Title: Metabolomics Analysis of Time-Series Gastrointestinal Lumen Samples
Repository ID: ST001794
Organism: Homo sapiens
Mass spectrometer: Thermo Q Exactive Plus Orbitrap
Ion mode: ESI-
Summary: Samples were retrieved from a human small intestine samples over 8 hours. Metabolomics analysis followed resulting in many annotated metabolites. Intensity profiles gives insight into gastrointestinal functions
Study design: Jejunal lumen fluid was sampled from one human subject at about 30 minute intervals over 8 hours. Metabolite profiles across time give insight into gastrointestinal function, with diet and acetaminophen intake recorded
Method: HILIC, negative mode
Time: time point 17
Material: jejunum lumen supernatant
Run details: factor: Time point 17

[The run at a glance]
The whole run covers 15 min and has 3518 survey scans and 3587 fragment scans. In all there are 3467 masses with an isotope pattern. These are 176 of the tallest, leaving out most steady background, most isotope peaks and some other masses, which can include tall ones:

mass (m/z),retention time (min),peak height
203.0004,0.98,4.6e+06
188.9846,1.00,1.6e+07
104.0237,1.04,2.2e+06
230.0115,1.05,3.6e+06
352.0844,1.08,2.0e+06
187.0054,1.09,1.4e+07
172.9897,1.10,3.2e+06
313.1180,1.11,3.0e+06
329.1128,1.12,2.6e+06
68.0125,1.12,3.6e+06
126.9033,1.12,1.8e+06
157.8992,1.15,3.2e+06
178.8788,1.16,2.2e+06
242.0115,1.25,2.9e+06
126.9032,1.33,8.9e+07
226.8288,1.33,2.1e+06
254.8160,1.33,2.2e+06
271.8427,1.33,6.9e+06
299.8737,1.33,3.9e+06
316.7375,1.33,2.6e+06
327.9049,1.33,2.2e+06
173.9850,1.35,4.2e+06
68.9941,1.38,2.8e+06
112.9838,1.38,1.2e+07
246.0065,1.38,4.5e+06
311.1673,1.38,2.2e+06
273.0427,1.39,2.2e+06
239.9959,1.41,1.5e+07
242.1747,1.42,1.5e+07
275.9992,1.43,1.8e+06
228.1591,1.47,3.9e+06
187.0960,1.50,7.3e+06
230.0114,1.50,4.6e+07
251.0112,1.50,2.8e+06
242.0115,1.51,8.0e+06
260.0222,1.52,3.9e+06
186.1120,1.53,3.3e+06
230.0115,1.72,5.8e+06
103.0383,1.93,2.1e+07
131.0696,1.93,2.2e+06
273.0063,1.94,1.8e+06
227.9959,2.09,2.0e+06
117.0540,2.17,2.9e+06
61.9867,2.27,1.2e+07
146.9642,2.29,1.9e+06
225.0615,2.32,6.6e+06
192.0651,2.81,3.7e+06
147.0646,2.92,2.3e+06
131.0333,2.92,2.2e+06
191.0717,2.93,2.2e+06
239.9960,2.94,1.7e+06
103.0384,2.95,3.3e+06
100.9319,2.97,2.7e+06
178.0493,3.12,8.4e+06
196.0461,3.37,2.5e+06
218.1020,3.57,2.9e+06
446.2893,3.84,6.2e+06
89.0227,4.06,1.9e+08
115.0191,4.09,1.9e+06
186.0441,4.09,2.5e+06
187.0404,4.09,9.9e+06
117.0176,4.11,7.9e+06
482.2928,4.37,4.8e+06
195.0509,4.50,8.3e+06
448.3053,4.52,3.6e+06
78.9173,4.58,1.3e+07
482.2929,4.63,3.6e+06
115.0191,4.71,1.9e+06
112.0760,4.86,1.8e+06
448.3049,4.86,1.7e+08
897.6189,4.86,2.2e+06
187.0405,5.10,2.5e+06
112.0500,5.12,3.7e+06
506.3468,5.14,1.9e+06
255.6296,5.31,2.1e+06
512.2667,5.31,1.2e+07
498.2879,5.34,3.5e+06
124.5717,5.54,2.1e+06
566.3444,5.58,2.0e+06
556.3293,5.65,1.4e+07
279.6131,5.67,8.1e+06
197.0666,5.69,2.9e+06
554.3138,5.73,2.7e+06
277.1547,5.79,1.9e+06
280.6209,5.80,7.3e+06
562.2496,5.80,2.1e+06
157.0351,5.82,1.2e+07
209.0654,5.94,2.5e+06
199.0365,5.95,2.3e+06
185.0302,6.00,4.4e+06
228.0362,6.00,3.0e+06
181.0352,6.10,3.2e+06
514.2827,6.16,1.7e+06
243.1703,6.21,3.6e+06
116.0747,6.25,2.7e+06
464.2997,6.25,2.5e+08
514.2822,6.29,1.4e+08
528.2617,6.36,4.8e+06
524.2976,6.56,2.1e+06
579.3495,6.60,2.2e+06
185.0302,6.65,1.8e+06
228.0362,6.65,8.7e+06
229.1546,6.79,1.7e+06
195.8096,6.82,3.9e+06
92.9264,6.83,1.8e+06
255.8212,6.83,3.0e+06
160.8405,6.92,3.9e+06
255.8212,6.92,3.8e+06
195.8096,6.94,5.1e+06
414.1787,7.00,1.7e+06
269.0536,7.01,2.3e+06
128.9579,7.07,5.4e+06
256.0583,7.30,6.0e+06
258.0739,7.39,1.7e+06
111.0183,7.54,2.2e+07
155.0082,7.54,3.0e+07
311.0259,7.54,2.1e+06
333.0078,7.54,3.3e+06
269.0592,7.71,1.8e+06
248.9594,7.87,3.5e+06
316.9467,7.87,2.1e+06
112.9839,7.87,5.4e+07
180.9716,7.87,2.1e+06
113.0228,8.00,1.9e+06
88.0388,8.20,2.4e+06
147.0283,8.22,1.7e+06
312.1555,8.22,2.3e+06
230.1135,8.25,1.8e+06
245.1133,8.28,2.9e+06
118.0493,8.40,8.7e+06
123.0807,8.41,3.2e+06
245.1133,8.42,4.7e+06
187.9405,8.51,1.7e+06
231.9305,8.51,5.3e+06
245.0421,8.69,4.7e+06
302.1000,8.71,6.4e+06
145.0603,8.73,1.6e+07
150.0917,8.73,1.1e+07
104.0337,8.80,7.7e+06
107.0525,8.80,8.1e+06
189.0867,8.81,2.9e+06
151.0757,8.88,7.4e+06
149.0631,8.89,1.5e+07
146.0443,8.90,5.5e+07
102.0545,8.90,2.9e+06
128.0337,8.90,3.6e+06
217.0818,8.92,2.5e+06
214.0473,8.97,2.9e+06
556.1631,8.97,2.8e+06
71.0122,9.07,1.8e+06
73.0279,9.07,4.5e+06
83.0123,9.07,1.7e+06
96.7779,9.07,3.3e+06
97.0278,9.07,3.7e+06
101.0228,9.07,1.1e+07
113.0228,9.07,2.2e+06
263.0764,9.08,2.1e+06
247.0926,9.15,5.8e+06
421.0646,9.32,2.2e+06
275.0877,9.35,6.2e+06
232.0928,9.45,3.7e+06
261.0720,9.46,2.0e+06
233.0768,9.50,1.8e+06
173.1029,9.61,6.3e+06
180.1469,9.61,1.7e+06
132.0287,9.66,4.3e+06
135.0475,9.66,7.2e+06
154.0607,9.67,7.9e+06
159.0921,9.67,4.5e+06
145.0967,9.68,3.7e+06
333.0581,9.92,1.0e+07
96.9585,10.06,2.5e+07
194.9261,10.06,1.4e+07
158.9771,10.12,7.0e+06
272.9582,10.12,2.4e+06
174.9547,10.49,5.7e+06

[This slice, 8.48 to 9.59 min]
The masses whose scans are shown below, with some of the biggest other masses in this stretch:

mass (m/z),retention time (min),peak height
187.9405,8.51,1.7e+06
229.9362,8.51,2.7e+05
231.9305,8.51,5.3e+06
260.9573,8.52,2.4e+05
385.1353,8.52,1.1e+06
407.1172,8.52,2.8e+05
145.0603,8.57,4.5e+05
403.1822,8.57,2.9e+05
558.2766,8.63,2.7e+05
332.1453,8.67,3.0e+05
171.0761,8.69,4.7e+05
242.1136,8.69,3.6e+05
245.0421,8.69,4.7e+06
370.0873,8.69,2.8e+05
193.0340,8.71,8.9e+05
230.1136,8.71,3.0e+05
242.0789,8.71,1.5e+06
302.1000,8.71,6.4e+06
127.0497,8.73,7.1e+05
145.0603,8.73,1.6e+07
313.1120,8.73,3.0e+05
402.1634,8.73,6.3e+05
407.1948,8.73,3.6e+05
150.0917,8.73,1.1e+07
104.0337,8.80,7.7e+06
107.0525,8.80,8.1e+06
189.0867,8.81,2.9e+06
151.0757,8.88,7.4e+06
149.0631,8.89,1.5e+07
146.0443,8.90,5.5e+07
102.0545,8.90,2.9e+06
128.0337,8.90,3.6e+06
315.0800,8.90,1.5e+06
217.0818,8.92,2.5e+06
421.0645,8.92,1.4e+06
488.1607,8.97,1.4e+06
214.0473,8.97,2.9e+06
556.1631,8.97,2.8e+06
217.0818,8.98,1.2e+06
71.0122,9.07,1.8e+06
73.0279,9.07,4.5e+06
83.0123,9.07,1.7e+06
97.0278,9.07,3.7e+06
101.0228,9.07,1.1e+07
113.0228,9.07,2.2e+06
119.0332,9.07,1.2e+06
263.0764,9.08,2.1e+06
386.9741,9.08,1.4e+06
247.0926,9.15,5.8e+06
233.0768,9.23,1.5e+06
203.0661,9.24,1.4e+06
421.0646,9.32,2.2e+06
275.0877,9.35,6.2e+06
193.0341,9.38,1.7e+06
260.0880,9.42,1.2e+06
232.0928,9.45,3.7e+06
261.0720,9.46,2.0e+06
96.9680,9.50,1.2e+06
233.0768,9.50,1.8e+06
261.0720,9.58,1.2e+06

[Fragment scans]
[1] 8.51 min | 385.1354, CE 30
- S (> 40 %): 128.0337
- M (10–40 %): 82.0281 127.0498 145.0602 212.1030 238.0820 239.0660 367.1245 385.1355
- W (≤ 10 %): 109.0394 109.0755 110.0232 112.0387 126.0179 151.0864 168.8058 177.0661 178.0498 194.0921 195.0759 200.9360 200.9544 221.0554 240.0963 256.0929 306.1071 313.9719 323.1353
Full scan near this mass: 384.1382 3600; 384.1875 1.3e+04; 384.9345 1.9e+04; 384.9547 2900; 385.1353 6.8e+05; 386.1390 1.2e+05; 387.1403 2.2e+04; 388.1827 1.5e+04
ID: Ion formula probably C15H21N4O8-.
Peaks: 385.1355 precursor; 367.1245 C15H19N4O7- (loss of H2O); 323.1353 C14H19N4O5- (loss of CH2O3); 239.0660 C10H11N2O5-; 221.0554 C10H9N2O4-; 195.0759 C9H11N2O3-; 194.0921 C9H12N3O2-; 145.0602 C5H9N2O3-; 128.0337 C5H6NO3-; 127.0498 C5H7N2O2-; 82.0281 C4H4NO-

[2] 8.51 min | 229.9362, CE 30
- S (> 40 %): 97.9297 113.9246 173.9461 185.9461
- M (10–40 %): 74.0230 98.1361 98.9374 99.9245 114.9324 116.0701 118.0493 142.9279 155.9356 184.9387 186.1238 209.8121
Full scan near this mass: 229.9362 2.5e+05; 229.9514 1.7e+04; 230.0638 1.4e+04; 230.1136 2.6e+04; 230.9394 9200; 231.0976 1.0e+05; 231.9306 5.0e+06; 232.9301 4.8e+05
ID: Likely inorganic or metal-containing ion.

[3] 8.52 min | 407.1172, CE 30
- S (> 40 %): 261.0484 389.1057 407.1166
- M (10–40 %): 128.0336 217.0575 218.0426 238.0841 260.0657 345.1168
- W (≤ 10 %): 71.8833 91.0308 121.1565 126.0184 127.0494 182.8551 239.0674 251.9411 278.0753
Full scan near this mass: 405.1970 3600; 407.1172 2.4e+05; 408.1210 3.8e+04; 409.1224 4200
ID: Mass differences fit H2O to 389.1057. Tentative formulas, best first: C20H18F3N2O4- 0.87. Top candidate: [M-H]- of C20H19F3N2O4. If C20H18F3N2O4-: assigned ions: 389.1057 C20H16F3N2O3-, 345.1168 C19H16F3N2O-, 260.0657 C15H9F3N-, 128.0336 C5H6NO3-, 127.0494 C5H7N2O2-, 91.0308 C2H4FN2O-. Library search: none.

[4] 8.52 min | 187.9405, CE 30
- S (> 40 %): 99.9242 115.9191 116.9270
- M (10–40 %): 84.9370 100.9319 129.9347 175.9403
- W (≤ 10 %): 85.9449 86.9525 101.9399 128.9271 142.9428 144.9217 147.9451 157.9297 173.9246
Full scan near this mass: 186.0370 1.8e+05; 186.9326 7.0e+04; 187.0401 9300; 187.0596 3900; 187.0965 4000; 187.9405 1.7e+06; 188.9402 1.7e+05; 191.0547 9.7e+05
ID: Likely inorganic or metal-containing ion.

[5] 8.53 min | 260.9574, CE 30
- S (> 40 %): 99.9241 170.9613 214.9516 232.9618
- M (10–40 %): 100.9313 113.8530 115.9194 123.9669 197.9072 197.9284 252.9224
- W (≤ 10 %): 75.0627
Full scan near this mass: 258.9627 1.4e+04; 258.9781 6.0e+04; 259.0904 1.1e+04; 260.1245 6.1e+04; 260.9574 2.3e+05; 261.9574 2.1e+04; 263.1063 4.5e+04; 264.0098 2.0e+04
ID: Likely inorganic or metal-containing ion.

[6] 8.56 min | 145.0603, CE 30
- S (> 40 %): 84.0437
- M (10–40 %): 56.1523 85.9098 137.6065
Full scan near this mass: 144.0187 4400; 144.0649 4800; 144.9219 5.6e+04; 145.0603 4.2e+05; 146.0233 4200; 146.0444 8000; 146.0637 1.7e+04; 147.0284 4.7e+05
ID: C5H9N2O3-; most likely C5H10N2O3 as [M-H]-. No structure assigned. This scan alone may not settle the call.
Structure candidates for C5H10N2O3 [M-H]-, most likely first: Glutamine, NC(=O)CCC(N)C(=O)O (26%); Isoglutamine, NC(=O)C(N)CCC(=O)O (4%); not listed (70%)
Peaks: 84.0437 C4H6NO- (loss of CH3NO2)

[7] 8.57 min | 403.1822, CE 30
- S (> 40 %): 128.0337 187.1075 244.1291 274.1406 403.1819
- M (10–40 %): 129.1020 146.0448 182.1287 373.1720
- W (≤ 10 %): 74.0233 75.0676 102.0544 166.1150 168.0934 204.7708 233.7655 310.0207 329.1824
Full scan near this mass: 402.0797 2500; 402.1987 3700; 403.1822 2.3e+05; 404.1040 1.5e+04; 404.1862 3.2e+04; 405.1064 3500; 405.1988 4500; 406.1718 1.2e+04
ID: C16H27N4O8-; most likely C8H14N2O4 as [2M-H]-. No structure assigned. Another ion of the same compound would help confirm this.
Peaks: 403.1819 precursor; 373.1720 C15H25N4O7- (loss of CH2O); 329.1824 C14H25N4O5- (loss of C2H2O3); 187.1075 C8H15N2O3-; 182.1287 C9H16N3O-; 146.0448 C5H8NO4-; 129.1020 C6H13N2O-; 128.0337 C5H6NO3-; 102.0544 C4H8NO2-; 74.0233 C2H4NO2-

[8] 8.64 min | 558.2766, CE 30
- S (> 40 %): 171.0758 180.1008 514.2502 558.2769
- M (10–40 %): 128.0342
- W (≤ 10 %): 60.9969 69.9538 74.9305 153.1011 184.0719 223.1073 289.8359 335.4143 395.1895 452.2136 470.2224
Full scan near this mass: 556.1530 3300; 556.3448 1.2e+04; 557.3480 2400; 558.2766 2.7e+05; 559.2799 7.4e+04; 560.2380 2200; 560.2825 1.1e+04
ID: C24H40N5O10-; most likely C24H41N5O10 as [M-H]-. No structure assigned. Likely class: Polypeptides.
Peaks: 558.2769 precursor; 514.2502 C22H36N5O9- (loss of C2H4O); 470.2224 C20H32N5O8- (loss of C4H8O2); 452.2136 C20H30N5O7-; 223.1073 C11H15N2O3-; 180.1008 C10H14NO2-; 171.0758 C7H11N2O3-; 153.1011 C8H13N2O-; 128.0342 C5H6NO3-

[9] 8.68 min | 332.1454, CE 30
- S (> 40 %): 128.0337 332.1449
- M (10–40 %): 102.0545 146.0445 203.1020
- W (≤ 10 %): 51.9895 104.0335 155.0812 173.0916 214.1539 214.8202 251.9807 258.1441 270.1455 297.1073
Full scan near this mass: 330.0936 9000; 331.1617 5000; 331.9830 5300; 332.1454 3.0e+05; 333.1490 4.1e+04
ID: Composition C13H22N3O7-; not identified further.
Peaks: 332.1449 precursor; 297.1073 C13H17N2O6- (loss of H2O + NH3); 258.1441 C11H20N3O4- (loss of C2H2O3); 214.1539 C10H20N3O2-; 203.1020 C8H15N2O4-; 173.0916 C7H13N2O3-; 155.0812 C7H11N2O2-; 146.0445 C5H8NO4-; 128.0337 C5H6NO3-; 104.0335 C3H6NO3-; 102.0545 C4H8NO2-

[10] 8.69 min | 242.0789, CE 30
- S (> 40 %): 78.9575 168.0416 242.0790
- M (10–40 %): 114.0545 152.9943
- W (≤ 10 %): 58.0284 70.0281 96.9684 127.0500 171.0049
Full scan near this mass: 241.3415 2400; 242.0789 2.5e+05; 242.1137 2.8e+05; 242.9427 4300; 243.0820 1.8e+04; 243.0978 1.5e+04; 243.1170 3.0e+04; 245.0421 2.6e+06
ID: Composition C7H17NO6P-; not identified further.
Peaks: 242.0790 precursor; 171.0049 C3H8O6P- (loss of C4H9N); 168.0416 C4H11NO4P- (loss of C3H6O2); 152.9943 C3H6O5P- (loss of C4H11NO); 114.0545 C5H8NO2-; 78.9575 O3P-; 70.0281 C3H4NO-

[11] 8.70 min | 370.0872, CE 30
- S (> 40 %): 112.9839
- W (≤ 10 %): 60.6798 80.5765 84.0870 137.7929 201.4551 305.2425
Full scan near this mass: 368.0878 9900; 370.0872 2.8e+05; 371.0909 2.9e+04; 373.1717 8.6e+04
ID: Ion formula probably C10H22NNaO10P-. Another ion of the same compound would help confirm this.
Peaks: 112.9839 C2H2NaO4-

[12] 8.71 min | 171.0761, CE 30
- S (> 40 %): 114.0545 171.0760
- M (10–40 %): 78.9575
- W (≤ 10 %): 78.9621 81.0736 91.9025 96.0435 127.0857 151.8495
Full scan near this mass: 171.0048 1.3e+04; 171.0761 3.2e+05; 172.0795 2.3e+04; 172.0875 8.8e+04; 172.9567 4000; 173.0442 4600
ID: Tentatively Glycyl-L-proline, NCC(=O)N1CCCC1C(=O)O or a related isomer (C7H12N2O3, [M-H]-).
Peaks: 171.0760 precursor; 127.0857 C6H11N2O- (loss of CO2); 114.0545 C5H8NO2- (loss of C2H3NO); 96.0435 C5H6NO- (loss of C2H5NO2)

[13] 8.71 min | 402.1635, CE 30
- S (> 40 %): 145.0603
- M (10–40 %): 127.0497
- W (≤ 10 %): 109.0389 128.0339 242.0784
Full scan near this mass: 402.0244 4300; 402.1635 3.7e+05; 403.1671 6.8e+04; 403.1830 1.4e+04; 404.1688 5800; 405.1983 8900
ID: Tentative formulas, best first: C20H24N3O6- 0.16. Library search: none.

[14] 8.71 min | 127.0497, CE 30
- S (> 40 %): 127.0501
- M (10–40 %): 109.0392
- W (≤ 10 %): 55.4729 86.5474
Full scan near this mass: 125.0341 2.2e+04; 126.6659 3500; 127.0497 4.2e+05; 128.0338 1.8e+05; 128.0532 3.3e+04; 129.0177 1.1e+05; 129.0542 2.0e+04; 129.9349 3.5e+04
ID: Ion formula probably C5H7N2O2-. May be an in-source fragment.

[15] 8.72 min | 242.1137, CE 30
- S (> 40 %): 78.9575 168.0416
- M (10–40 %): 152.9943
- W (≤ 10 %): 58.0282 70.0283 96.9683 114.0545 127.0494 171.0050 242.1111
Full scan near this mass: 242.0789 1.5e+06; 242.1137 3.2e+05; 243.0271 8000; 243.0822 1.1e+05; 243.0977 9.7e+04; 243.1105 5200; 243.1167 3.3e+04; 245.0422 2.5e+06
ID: Composition C10H16N3O4-; not identified further. This scan alone may not settle the call. The spectrum may be mixed.

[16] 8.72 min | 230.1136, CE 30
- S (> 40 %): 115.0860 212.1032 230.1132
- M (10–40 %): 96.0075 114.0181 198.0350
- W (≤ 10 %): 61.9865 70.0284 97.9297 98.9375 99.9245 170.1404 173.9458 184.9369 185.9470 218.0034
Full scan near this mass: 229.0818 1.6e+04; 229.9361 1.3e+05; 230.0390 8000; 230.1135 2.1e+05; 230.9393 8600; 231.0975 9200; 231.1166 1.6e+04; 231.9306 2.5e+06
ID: Composition C9H16N3O4-; not identified further.
Peaks: 230.1132 precursor; 212.1032 C9H14N3O3- (loss of H2O); 115.0860 C5H11N2O-; 114.0181 C4H4NO3-; 96.0075 C4H2NO2-; 70.0284 C3H4NO-

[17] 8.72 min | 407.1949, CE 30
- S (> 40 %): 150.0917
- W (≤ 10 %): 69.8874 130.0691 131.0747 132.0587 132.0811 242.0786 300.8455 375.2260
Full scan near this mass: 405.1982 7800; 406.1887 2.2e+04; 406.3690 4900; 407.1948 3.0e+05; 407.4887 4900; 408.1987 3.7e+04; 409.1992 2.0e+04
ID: Small ions: 150.0917 C9H12NO-. Tentative formulas, best first: C16H31N4O6S- 0.21. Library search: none.

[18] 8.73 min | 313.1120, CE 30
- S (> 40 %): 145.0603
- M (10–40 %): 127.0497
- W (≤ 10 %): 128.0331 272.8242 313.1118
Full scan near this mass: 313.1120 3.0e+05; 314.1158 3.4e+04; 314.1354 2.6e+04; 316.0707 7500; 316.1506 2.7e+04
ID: Ion formula probably C12H17N4O6-.
Peaks: 313.1118 precursor; 145.0603 C5H9N2O3-; 127.0497 C5H7N2O2-

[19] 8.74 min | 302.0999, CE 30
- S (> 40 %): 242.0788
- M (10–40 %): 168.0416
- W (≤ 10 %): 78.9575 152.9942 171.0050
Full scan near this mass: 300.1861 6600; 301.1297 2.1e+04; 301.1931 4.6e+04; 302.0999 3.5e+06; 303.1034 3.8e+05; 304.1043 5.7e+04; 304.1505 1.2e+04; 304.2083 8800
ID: Composition C9H21NO8P-; not identified further. Likely class: Organic phosphoric acids and derivatives.
Structure candidates, most likely first: Glycero-3-phosphocholine, C[N+](C)(C)CCOP(=O)([O-])OCC(O)CO as [M+HCOO]- (28%); CN(C)CCOP(=O)(O)OCC(O)CO as [M+CH3COO]- (9%); beta-glycerylphosphocholine, C[N+](C)(C)CCOP(=O)([O-])OC(CO)CO as [M+HCOO]- (5%); not listed (58%)
Peaks: 242.0788 C7H17NO6P- (loss of C2H4O2); 168.0416 C4H11NO4P-; 152.9942 C3H6O5P-; 78.9575 O3P-

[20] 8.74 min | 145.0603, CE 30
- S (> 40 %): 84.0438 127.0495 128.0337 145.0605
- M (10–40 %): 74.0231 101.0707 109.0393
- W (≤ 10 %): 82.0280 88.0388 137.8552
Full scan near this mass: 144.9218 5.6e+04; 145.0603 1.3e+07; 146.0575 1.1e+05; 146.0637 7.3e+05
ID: Putatively Glutamine (C5H10N2O3, [M-H]-): C(CC(N)C(=O)O)C(N)=O. Belongs to Carboxylic acids and derivatives.
Peaks: 145.0605 precursor; 128.0337 C5H6NO3- (loss of NH3); 127.0495 C5H7N2O2- (loss of H2O); 109.0393 C5H5N2O- (loss of 2 H2O); 101.0707 C4H9N2O- (loss of CO2); 84.0438 C4H6NO- (loss of CH3NO2); 74.0231 C2H4NO2- glycinate

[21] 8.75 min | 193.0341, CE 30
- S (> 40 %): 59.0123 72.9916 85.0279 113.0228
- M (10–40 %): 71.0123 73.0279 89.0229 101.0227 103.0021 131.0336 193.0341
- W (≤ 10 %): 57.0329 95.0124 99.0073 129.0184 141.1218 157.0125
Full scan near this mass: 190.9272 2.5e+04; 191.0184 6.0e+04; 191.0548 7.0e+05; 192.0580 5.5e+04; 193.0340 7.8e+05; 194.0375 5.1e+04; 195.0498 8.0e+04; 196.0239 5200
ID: Composition C6H9O7-; not identified further. Likely class: Organooxygen compounds.
Peaks: 193.0341 precursor; 131.0336 C5H7O4- (loss of CH2O3); 113.0228 C5H5O3- (loss of CH4O4); 103.0021 C3H3O4- (loss of C3H6O3); 101.0227 C4H5O3- (loss of C2H4O4); 99.0073 C4H3O3- (loss of C2H6O4); 95.0124 C5H3O2-; 89.0229 C3H5O3-; 85.0279 C4H5O2-; 73.0279 C3H5O2-; 72.9916 C2HO3-; 71.0123 C3H3O2-; 59.0123 C2H3O2-

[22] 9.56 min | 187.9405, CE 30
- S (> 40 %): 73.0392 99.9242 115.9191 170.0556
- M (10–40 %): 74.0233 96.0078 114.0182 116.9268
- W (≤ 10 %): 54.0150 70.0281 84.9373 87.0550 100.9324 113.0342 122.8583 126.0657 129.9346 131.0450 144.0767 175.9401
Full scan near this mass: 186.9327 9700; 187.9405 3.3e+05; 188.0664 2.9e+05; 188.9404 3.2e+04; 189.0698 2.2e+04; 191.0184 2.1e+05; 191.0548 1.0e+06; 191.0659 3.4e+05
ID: Likely metal adduct ion.

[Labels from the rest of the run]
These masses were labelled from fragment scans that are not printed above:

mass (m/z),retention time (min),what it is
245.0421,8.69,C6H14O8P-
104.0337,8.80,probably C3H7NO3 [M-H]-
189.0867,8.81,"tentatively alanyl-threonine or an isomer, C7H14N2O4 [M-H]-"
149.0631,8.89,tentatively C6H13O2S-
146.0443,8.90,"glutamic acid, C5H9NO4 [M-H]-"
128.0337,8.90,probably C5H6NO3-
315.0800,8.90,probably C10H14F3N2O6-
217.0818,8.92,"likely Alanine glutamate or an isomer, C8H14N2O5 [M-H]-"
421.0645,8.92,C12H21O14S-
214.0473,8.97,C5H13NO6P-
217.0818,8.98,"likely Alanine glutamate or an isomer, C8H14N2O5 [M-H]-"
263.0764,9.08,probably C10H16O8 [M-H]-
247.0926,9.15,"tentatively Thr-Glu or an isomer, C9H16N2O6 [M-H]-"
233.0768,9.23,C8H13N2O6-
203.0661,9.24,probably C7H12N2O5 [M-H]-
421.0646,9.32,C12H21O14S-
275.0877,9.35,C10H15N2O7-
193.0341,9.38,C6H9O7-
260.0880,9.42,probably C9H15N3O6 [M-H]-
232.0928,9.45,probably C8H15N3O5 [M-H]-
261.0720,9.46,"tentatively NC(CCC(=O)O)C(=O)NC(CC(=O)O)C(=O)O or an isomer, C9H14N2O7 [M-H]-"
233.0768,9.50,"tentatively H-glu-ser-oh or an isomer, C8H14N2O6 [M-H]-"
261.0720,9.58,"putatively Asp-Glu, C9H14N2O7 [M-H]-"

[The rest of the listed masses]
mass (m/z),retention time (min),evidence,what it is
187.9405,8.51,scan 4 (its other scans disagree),probably an inorganic or metal-containing ion
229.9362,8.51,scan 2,probably an inorganic or metal-containing ion
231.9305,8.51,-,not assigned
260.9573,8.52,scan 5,probably an inorganic or metal-containing ion
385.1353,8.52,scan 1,tentatively C15H21N4O8-
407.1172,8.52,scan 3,not assigned
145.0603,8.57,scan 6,probably C5H10N2O3 [M-H]-
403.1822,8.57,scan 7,probably C8H14N2O4 [2M-H]-
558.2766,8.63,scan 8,probably C24H41N5O10 [M-H]-
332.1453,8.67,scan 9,C13H22N3O7-
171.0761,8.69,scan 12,"tentatively Glycyl-L-proline or an isomer, C7H12N2O3 [M-H]-"
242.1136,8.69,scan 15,probably C10H16N3O4- (the spectrum may be mixed)
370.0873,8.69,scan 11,tentatively C10H22NNaO10P-
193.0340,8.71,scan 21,C6H9O7-
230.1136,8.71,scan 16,C9H16N3O4-
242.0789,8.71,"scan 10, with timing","C7H17NO6P-, probably an in-source fragment of the molecule that gives 302.1000 (C9H21NO8P-)"
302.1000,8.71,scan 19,C9H21NO8P-
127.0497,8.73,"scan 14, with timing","C5H7N2O2-, probably an in-source fragment of the molecule that gives 145.0603 (putatively Glutamine)"
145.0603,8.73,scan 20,"putatively Glutamine, C5H10N2O3 [M-H]-"
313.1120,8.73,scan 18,tentatively C12H17N4O6-
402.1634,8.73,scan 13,not assigned
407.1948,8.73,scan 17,not assigned
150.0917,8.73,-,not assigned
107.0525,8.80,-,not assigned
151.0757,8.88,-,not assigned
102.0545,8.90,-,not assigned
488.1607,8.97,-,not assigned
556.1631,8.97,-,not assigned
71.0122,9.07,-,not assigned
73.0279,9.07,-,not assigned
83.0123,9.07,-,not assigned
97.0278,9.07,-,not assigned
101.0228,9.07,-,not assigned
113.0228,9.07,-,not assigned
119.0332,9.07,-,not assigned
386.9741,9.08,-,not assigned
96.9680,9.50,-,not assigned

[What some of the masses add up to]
- At 8.73 min, 2 masses probably come from one molecule, putatively Glutamine (C5H10N2O3): 145.0603 [M-H]- and 127.0497 fragment.